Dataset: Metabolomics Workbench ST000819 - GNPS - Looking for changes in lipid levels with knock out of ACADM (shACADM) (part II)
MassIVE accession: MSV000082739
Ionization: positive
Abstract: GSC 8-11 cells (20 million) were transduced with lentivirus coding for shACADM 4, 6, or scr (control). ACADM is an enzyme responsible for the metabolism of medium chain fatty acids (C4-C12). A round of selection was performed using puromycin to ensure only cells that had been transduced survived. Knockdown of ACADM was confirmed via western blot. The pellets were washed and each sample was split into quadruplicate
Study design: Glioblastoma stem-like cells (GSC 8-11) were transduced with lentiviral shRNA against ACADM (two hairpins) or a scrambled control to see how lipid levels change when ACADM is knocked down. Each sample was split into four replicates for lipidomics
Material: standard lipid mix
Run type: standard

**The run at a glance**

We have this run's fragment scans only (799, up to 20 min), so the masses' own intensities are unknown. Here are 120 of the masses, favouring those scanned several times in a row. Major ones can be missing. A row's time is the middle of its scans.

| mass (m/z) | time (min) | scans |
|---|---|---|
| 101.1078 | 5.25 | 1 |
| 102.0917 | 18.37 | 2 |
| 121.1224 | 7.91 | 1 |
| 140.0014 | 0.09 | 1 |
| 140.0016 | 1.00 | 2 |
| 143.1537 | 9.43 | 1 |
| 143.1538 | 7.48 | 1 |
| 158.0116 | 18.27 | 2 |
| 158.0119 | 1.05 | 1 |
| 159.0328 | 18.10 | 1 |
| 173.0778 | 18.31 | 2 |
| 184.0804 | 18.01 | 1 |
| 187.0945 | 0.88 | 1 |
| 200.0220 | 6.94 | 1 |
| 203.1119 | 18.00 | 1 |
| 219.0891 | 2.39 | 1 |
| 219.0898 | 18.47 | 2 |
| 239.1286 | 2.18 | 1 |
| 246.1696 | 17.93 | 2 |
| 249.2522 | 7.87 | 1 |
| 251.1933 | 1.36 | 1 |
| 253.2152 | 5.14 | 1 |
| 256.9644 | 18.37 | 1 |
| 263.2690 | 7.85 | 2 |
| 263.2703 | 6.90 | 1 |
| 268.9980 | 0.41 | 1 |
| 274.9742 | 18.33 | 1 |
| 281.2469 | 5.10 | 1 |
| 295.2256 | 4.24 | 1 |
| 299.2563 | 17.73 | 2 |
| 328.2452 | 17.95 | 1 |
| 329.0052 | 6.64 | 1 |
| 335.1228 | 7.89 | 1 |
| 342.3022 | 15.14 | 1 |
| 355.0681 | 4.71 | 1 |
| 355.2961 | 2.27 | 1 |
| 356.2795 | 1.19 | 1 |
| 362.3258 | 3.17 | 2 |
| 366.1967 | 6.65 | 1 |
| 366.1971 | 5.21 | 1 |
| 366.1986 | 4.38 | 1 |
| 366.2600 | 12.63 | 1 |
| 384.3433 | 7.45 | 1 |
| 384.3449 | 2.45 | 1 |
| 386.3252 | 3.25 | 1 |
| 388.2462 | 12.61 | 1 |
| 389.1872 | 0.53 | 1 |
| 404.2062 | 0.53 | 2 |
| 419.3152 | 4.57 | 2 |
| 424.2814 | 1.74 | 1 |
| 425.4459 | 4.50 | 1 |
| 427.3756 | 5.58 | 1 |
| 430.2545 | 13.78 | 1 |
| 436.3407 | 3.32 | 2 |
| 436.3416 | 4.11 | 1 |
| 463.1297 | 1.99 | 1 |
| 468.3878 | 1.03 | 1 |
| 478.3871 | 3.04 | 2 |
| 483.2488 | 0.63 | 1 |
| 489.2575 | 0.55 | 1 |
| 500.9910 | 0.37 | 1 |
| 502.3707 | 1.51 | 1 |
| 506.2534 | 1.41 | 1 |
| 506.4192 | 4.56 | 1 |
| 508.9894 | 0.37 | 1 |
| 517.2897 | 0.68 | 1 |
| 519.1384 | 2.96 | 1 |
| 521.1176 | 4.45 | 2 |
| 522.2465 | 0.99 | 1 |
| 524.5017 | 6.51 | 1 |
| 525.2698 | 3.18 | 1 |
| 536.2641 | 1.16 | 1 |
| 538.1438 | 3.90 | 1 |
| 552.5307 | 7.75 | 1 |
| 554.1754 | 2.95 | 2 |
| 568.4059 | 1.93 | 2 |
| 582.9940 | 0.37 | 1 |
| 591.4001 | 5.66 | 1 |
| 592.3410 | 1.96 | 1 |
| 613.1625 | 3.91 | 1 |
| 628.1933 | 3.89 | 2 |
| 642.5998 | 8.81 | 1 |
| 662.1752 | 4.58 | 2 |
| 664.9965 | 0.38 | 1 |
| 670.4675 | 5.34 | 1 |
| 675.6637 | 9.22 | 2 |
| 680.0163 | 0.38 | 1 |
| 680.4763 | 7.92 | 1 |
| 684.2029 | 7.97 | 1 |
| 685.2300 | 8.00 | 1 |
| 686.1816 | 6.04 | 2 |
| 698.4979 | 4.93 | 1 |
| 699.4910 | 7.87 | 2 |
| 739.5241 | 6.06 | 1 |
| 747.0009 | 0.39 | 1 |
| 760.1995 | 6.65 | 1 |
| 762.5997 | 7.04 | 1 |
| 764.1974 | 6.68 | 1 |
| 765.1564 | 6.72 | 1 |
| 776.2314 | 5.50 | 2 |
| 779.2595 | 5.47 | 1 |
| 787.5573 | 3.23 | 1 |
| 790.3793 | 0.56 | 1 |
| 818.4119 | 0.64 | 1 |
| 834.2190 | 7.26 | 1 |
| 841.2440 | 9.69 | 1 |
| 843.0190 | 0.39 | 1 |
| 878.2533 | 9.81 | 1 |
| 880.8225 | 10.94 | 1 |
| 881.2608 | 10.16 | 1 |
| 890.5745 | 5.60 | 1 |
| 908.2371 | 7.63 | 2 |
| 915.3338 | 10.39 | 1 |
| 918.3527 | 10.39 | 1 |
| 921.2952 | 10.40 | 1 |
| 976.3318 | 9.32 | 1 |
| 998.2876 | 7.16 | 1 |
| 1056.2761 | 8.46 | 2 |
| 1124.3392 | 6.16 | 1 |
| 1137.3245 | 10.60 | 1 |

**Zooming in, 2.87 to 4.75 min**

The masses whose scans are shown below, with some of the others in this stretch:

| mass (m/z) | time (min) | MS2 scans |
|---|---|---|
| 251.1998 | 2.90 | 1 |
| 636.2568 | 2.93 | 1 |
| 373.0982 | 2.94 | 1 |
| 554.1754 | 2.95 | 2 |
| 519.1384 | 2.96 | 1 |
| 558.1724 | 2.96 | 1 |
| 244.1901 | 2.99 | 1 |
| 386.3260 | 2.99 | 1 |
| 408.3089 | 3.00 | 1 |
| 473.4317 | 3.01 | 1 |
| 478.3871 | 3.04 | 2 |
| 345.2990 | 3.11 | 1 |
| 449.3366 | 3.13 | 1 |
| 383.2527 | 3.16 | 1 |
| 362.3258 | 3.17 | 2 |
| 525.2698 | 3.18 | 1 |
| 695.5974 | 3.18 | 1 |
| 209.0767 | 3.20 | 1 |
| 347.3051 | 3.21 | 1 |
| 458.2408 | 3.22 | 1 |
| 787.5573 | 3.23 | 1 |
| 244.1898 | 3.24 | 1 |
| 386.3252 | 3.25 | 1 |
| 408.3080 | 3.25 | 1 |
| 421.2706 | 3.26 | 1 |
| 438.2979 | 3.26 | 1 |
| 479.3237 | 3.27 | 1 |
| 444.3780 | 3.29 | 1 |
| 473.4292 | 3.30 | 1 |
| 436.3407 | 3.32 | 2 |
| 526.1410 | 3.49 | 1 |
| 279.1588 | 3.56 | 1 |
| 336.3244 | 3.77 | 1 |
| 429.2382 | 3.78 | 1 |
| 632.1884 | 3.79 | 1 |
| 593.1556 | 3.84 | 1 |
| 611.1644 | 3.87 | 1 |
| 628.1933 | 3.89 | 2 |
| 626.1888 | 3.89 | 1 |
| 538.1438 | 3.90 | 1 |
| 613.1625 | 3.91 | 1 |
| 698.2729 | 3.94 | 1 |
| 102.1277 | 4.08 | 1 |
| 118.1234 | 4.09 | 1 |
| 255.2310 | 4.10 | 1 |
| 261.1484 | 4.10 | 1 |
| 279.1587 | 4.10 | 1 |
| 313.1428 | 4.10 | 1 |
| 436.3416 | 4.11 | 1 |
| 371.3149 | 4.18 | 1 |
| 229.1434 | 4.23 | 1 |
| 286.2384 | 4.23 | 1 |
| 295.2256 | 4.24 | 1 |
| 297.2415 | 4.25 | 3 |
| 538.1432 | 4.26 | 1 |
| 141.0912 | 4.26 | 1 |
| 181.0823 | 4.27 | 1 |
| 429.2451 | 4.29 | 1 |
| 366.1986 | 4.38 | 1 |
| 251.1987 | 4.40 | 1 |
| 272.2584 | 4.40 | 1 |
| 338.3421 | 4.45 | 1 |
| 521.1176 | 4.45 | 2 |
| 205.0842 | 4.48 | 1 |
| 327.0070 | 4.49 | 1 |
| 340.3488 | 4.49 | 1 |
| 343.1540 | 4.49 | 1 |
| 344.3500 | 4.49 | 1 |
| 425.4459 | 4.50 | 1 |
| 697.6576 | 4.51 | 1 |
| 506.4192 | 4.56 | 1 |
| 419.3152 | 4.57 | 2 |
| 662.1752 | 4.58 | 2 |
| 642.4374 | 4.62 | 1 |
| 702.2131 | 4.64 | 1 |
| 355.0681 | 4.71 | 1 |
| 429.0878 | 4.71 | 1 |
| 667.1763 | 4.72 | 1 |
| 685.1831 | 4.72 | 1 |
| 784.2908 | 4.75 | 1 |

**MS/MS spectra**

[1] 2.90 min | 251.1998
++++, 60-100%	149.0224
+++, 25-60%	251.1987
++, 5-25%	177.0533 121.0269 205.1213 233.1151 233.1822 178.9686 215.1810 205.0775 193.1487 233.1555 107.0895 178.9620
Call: Best ion formula, uncertain: C16H27O2+.

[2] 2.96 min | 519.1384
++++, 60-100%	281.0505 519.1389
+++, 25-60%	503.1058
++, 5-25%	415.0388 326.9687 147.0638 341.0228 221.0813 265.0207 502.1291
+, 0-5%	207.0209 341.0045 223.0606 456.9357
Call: Reads as siloxane background ion.

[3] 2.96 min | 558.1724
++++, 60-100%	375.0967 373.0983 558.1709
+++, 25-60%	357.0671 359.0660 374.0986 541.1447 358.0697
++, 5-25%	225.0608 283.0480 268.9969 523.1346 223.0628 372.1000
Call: Precursor loses NH3 to 541.1447, H2O + NH3 to 523.1346. Tentative formulas, best first: C23H32N3O11S+ 0.21; C27H32N3O6S2+ 0.15. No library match.

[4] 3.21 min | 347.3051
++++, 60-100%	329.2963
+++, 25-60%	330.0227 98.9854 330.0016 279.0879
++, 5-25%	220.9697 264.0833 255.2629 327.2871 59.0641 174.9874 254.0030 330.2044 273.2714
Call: Precursor loses H2O to 329.2963. No formula scored well. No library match.

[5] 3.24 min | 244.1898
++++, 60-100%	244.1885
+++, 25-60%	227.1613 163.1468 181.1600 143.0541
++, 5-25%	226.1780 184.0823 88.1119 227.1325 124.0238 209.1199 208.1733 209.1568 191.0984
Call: The ion is C13H26NO3+. This scan alone may not settle the call.

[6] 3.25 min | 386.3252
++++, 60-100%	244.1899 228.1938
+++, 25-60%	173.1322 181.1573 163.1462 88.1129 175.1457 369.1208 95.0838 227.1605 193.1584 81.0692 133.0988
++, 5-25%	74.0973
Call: The ion is C22H44NO4+. This scan alone may not settle the call.
Fragment ions:
m/z 74.0973 C4H12N+
m/z 81.0692 C6H9+
m/z 88.1129 C5H14N+
m/z 173.1322 C13H17+
m/z 181.1573 C12H21O+
m/z 193.1584 C13H21O+
m/z 228.1938 C13H26NO2+ loss of C9H18O2
m/z 244.1899 C13H26NO3+ loss of C9H18O

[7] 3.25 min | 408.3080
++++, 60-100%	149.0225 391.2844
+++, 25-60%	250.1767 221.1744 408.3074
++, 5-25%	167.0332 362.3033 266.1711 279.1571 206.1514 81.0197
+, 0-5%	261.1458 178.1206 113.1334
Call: C24H42NO4+; most likely C24H38O4 as [M+NH4]+. No structure assigned. Likely class: Benzene and substituted derivatives.
Fragment ions:
m/z 149.0225 C8H5O3+
m/z 167.0332 C8H7O4+
m/z 221.1744 C11H25O4+ loss of C13H17N
m/z 279.1571 C16H23O4+ loss of C8H19N
m/z 362.3033 C23H40NO2+ loss of CH2O2
m/z 391.2844 C24H39O4+ loss of NH3
m/z 408.3074 C24H42NO4+ (precursor)

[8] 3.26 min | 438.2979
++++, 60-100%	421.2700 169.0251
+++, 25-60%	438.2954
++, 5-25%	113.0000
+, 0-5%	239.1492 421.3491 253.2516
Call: Precursor loses NH3 to 421.2700. Tentative formulas, best first: C21H45NO6P+ 0.81. If C21H45NO6P+: assigned product ions: 421.2700 C21H42O6P+, 169.0251 C4H10O5P+, 113.0000 CH6O4P+. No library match.

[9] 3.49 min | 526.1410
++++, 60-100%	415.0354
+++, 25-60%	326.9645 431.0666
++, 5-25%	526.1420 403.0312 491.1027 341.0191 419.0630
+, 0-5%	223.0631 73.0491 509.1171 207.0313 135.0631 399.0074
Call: Reads as siloxane background ion.

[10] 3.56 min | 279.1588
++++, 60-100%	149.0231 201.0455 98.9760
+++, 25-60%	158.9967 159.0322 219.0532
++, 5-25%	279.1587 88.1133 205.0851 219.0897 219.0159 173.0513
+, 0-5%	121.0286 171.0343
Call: Probably not a sample metabolite as such: calcium adduct ion, CaC10H27N2O4+.

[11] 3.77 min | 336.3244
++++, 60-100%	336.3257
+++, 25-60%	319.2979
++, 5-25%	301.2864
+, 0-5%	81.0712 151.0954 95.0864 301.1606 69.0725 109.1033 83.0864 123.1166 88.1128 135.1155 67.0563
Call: Best ion formula, uncertain: C22H42NO+.
Fragment ions:
m/z 83.0864 C6H11+
m/z 88.1128 C5H14N+
m/z 95.0864 C7H11+
m/z 123.1166 C9H15+
m/z 135.1155 C10H15+
m/z 301.2864 C22H37+ loss of H2O + NH3
m/z 319.2979 C22H39O+ loss of NH3
m/z 336.3257 C22H42NO+ (precursor)

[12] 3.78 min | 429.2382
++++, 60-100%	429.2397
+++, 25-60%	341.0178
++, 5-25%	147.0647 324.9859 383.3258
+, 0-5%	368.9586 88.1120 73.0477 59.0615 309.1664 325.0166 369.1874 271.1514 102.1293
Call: Reads as siloxane background ion.

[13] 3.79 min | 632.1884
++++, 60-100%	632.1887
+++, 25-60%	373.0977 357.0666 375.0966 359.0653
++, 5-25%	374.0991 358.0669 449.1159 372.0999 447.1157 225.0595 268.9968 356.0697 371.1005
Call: No formula scored well. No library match.

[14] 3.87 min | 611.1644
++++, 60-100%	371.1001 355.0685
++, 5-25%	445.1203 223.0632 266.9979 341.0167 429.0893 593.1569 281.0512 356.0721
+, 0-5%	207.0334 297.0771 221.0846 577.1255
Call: Reads as siloxane background ion.

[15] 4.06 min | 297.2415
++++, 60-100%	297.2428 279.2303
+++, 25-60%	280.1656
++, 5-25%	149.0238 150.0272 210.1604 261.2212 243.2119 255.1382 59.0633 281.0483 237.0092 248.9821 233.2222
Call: The ion is C18H33O3+.

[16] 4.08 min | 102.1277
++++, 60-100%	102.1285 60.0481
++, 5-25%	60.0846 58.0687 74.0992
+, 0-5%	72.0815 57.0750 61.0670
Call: Best ion formula, uncertain: C6H16N+. Some main peaks are unassigned, so the spectrum may be mixed.

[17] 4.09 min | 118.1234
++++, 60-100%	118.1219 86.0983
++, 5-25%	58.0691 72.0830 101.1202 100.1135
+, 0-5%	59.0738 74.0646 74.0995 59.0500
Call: Best ion formula, uncertain: C6H16NO+. This ion alone may not settle the call.

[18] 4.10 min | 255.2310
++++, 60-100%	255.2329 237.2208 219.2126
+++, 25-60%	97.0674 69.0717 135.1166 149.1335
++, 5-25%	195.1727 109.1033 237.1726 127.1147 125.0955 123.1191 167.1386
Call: Precursor loses H2O to 237.2208. No formula scored well. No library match.

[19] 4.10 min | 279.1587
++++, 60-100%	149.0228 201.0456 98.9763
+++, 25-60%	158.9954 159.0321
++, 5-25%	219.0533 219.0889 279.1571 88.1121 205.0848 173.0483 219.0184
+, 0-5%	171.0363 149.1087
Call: Best ion formula, uncertain: C16H23O4+. May be an in-source fragment.

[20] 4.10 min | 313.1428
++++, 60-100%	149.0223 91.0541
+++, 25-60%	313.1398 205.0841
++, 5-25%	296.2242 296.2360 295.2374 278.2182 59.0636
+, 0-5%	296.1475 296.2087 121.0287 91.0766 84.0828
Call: Tentative formulas, best first: C19H21O4+ 0.81. If right, neutral C19H20O4, [M+H]+. If C19H21O4+: fragment formulas: 205.0841 C12H13O3+, 149.0223 C8H5O3+, 91.0541 C7H7+. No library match.

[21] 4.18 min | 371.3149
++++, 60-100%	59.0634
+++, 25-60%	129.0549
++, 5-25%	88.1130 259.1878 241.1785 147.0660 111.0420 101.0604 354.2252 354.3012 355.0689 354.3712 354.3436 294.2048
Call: The ion is C22H43O4+. This scan alone may not settle the call.

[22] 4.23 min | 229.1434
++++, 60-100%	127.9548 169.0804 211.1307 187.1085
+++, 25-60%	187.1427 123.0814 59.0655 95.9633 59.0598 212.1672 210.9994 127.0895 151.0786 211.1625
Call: Fragments with one fitting formula: 123.0814 C8H11O+, 59.0598 C2H7N2+. No formula scored well. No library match.

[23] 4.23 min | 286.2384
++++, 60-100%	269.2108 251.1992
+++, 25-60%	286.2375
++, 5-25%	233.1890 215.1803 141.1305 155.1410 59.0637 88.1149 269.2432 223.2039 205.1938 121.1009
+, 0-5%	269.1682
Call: Best ion formula, uncertain: C16H32NO3+.
Fragment ions:
m/z 121.1009 C9H13+
m/z 205.1938 C15H25+
m/z 215.1803 C16H23+
m/z 223.2039 C15H27O+ loss of CH5NO2
m/z 233.1890 C16H25O+ loss of 2 H2O + NH3
m/z 251.1992 C16H27O2+ loss of H2O + NH3
m/z 269.2108 C16H29O3+ loss of NH3
m/z 286.2375 C16H32NO3+ (precursor)

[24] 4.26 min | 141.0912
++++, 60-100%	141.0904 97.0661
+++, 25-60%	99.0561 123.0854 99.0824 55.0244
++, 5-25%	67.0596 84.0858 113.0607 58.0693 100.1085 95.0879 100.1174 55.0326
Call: C8H13O2+; most likely C8H12O2 as [M+H]+. No structure assigned.

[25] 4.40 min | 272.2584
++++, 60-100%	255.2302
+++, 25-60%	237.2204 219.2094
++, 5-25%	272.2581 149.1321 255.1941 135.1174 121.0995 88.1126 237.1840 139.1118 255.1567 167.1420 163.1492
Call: The ion is C16H34NO2+.
Fragment ions:
m/z 135.1174 C10H15+
m/z 139.1118 C9H15O+
m/z 149.1321 C11H17+
m/z 219.2094 C16H27+ loss of 2 H2O + NH3
m/z 237.2204 C16H29O+ loss of H2O + NH3
m/z 255.2302 C16H31O2+ loss of NH3
m/z 272.2581 C16H34NO2+ (precursor)

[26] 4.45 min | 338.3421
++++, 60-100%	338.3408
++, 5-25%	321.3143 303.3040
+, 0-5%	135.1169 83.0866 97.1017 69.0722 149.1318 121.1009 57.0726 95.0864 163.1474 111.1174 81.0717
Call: The ion is C22H44NO+. Likely class: Fatty Acyls.
Fragment ions:
m/z 83.0866 C6H11+
m/z 95.0864 C7H11+
m/z 97.1017 C7H13+
m/z 111.1174 C8H15+
m/z 121.1009 C9H13+
m/z 135.1169 C10H15+
m/z 149.1318 C11H17+
m/z 163.1474 C12H19+
m/z 303.3040 C22H39+ loss of H2O + NH3
m/z 321.3143 C22H41O+ loss of NH3
m/z 338.3408 C22H44NO+ (precursor)

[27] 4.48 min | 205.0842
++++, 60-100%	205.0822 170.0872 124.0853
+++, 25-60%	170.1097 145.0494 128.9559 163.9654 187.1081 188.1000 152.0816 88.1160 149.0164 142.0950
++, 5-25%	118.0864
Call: No formula scored well. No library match.

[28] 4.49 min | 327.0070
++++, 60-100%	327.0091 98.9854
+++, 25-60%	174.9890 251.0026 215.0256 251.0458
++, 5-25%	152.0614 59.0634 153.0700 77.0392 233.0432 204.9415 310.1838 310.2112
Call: Best ion formula, uncertain: C9H19Cl3O4P+. This spectrum alone may not be enough to confirm it.

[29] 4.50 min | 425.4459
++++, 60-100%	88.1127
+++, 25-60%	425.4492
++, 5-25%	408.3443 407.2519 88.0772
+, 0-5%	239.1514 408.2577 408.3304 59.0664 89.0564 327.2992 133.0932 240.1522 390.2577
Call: Fragments with one fitting formula: 88.1127 C5H14N+. Tentative formulas, best first: C27H57N2O+ 0.27. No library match.

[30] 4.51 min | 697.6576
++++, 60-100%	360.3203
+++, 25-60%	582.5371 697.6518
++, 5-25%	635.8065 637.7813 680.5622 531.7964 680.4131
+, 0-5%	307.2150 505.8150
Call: [2M+Na]+ of FA 22:1 amide, C22H43NO. This ion alone may not settle the call.
Fragment ions:
m/z 360.3203 C22H43NNaO+
m/z 697.6518 C44H86N2NaO2+ (precursor)

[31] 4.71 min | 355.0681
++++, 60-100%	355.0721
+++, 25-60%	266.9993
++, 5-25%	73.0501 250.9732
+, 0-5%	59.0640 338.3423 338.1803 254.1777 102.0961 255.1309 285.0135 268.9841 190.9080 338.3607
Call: Reads as siloxane background ion.

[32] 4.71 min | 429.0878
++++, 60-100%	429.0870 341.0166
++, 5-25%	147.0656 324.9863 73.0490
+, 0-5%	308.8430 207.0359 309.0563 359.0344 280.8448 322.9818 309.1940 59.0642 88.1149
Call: Reads as siloxane background ion.

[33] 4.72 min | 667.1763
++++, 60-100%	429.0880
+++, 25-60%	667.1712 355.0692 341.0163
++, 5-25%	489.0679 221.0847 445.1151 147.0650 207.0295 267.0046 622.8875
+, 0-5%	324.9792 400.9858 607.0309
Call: Reads as siloxane background ion.

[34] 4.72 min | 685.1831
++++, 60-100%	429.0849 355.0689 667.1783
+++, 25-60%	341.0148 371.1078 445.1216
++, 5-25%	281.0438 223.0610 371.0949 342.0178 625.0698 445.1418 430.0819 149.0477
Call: Reads as siloxane background ion.

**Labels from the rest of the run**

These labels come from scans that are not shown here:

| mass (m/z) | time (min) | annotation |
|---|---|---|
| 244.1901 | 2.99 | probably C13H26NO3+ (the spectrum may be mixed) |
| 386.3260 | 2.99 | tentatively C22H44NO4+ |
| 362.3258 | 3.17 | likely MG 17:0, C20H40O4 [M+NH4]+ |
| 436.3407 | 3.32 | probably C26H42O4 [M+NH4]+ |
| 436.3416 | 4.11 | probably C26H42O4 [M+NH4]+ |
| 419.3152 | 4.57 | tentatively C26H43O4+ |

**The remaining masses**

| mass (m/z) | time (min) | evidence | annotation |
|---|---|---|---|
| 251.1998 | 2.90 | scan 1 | tentatively C16H27O2+ |
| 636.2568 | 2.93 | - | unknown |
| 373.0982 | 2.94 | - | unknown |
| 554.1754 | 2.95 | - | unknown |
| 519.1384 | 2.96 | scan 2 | probably a siloxane background ion |
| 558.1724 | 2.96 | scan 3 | unknown |
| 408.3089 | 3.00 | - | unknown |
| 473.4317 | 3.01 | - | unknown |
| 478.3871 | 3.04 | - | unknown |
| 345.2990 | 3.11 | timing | probably [M+H]+ of the molecule that gives 362.3258 (likely MG 17:0) |
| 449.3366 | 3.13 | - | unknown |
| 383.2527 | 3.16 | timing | probably [M+K]+ of the molecule that gives 362.3258 (likely MG 17:0) |
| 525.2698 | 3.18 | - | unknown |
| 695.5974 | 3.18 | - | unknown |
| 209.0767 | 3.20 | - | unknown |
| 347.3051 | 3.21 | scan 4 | unknown |
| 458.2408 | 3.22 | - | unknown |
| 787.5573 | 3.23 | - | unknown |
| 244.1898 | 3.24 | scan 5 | probably C13H26NO3+ |
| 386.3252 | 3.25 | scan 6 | probably C22H44NO4+ |
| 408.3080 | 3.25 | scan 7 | probably C24H38O4 [M+NH4]+ |
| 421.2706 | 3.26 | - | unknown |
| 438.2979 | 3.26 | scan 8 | unknown |
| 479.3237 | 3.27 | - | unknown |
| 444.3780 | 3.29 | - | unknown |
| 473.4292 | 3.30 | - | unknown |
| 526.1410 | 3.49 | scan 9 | probably a siloxane background ion |
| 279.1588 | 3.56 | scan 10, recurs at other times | probably a calcium adduct ion (perhaps background, or a peak's tail) |
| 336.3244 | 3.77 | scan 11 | tentatively C22H42NO+ |
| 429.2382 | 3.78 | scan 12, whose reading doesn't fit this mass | unknown |
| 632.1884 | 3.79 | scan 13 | unknown |
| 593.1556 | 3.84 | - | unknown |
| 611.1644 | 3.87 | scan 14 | probably a siloxane background ion |
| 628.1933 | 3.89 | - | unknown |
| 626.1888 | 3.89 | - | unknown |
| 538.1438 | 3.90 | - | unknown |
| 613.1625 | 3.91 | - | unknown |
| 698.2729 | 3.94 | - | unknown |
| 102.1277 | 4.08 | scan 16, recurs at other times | tentatively C6H16N+ (the spectrum may be mixed) (perhaps background, or a peak's tail) |
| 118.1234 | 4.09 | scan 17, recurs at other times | tentatively C6H16NO+ (perhaps background, or a peak's tail) |
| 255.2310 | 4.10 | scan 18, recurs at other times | unknown (perhaps background, or a peak's tail) |
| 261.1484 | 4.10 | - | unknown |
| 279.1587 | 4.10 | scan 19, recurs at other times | tentatively C16H23O4+ (perhaps background, or a peak's tail) |
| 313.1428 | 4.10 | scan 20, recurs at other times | unknown (perhaps background, or a peak's tail) |
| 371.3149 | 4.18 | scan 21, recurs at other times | probably C22H43O4+ (perhaps background, or a peak's tail) |
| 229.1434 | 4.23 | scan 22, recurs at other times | unknown (perhaps background, or a peak's tail) |
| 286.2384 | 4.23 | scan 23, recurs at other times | tentatively C16H32NO3+ (perhaps background, or a peak's tail) |
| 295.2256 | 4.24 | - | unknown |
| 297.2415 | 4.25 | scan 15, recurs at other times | probably C18H33O3+ (perhaps background, or a peak's tail) |
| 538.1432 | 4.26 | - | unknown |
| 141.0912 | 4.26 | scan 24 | probably C8H12O2 [M+H]+ |
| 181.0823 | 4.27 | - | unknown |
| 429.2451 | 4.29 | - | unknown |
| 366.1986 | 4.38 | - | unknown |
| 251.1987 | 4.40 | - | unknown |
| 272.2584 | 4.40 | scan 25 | C16H34NO2+ |
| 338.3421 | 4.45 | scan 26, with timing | probably [M+H]+ of the molecule that gives 697.6576 (likely FA 22:1 amide), usually a lab contaminant |
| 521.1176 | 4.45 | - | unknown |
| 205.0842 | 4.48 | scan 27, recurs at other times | unknown (perhaps background, or a peak's tail) |
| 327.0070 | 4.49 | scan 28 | tentatively C9H19Cl3O4P+ |
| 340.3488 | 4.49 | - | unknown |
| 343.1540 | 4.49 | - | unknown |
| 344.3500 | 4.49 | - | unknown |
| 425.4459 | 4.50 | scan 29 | unknown |
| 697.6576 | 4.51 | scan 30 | likely FA 22:1 amide, C22H43NO [2M+Na]+, usually a lab contaminant |
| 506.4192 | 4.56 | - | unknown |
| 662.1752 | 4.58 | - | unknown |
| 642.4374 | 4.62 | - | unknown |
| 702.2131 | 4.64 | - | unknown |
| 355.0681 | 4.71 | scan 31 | probably a siloxane background ion |
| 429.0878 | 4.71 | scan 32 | probably a siloxane background ion |
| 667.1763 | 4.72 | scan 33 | probably a siloxane background ion |
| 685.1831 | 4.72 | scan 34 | probably a siloxane background ion |
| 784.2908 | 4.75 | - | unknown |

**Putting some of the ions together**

- At 3.17 min, 3 masses probably come from one molecule, likely MG 17:0 (C20H40O4): 362.3258 [M+NH4]+, 345.2990 [M+H]+ and 383.2527 [M+K]+.
- At 4.51 min, 2 masses probably come from one molecule, likely FA 22:1 amide (C22H43NO), usually a lab contaminant: 697.6576 [2M+Na]+ and 338.3421 [M+H]+.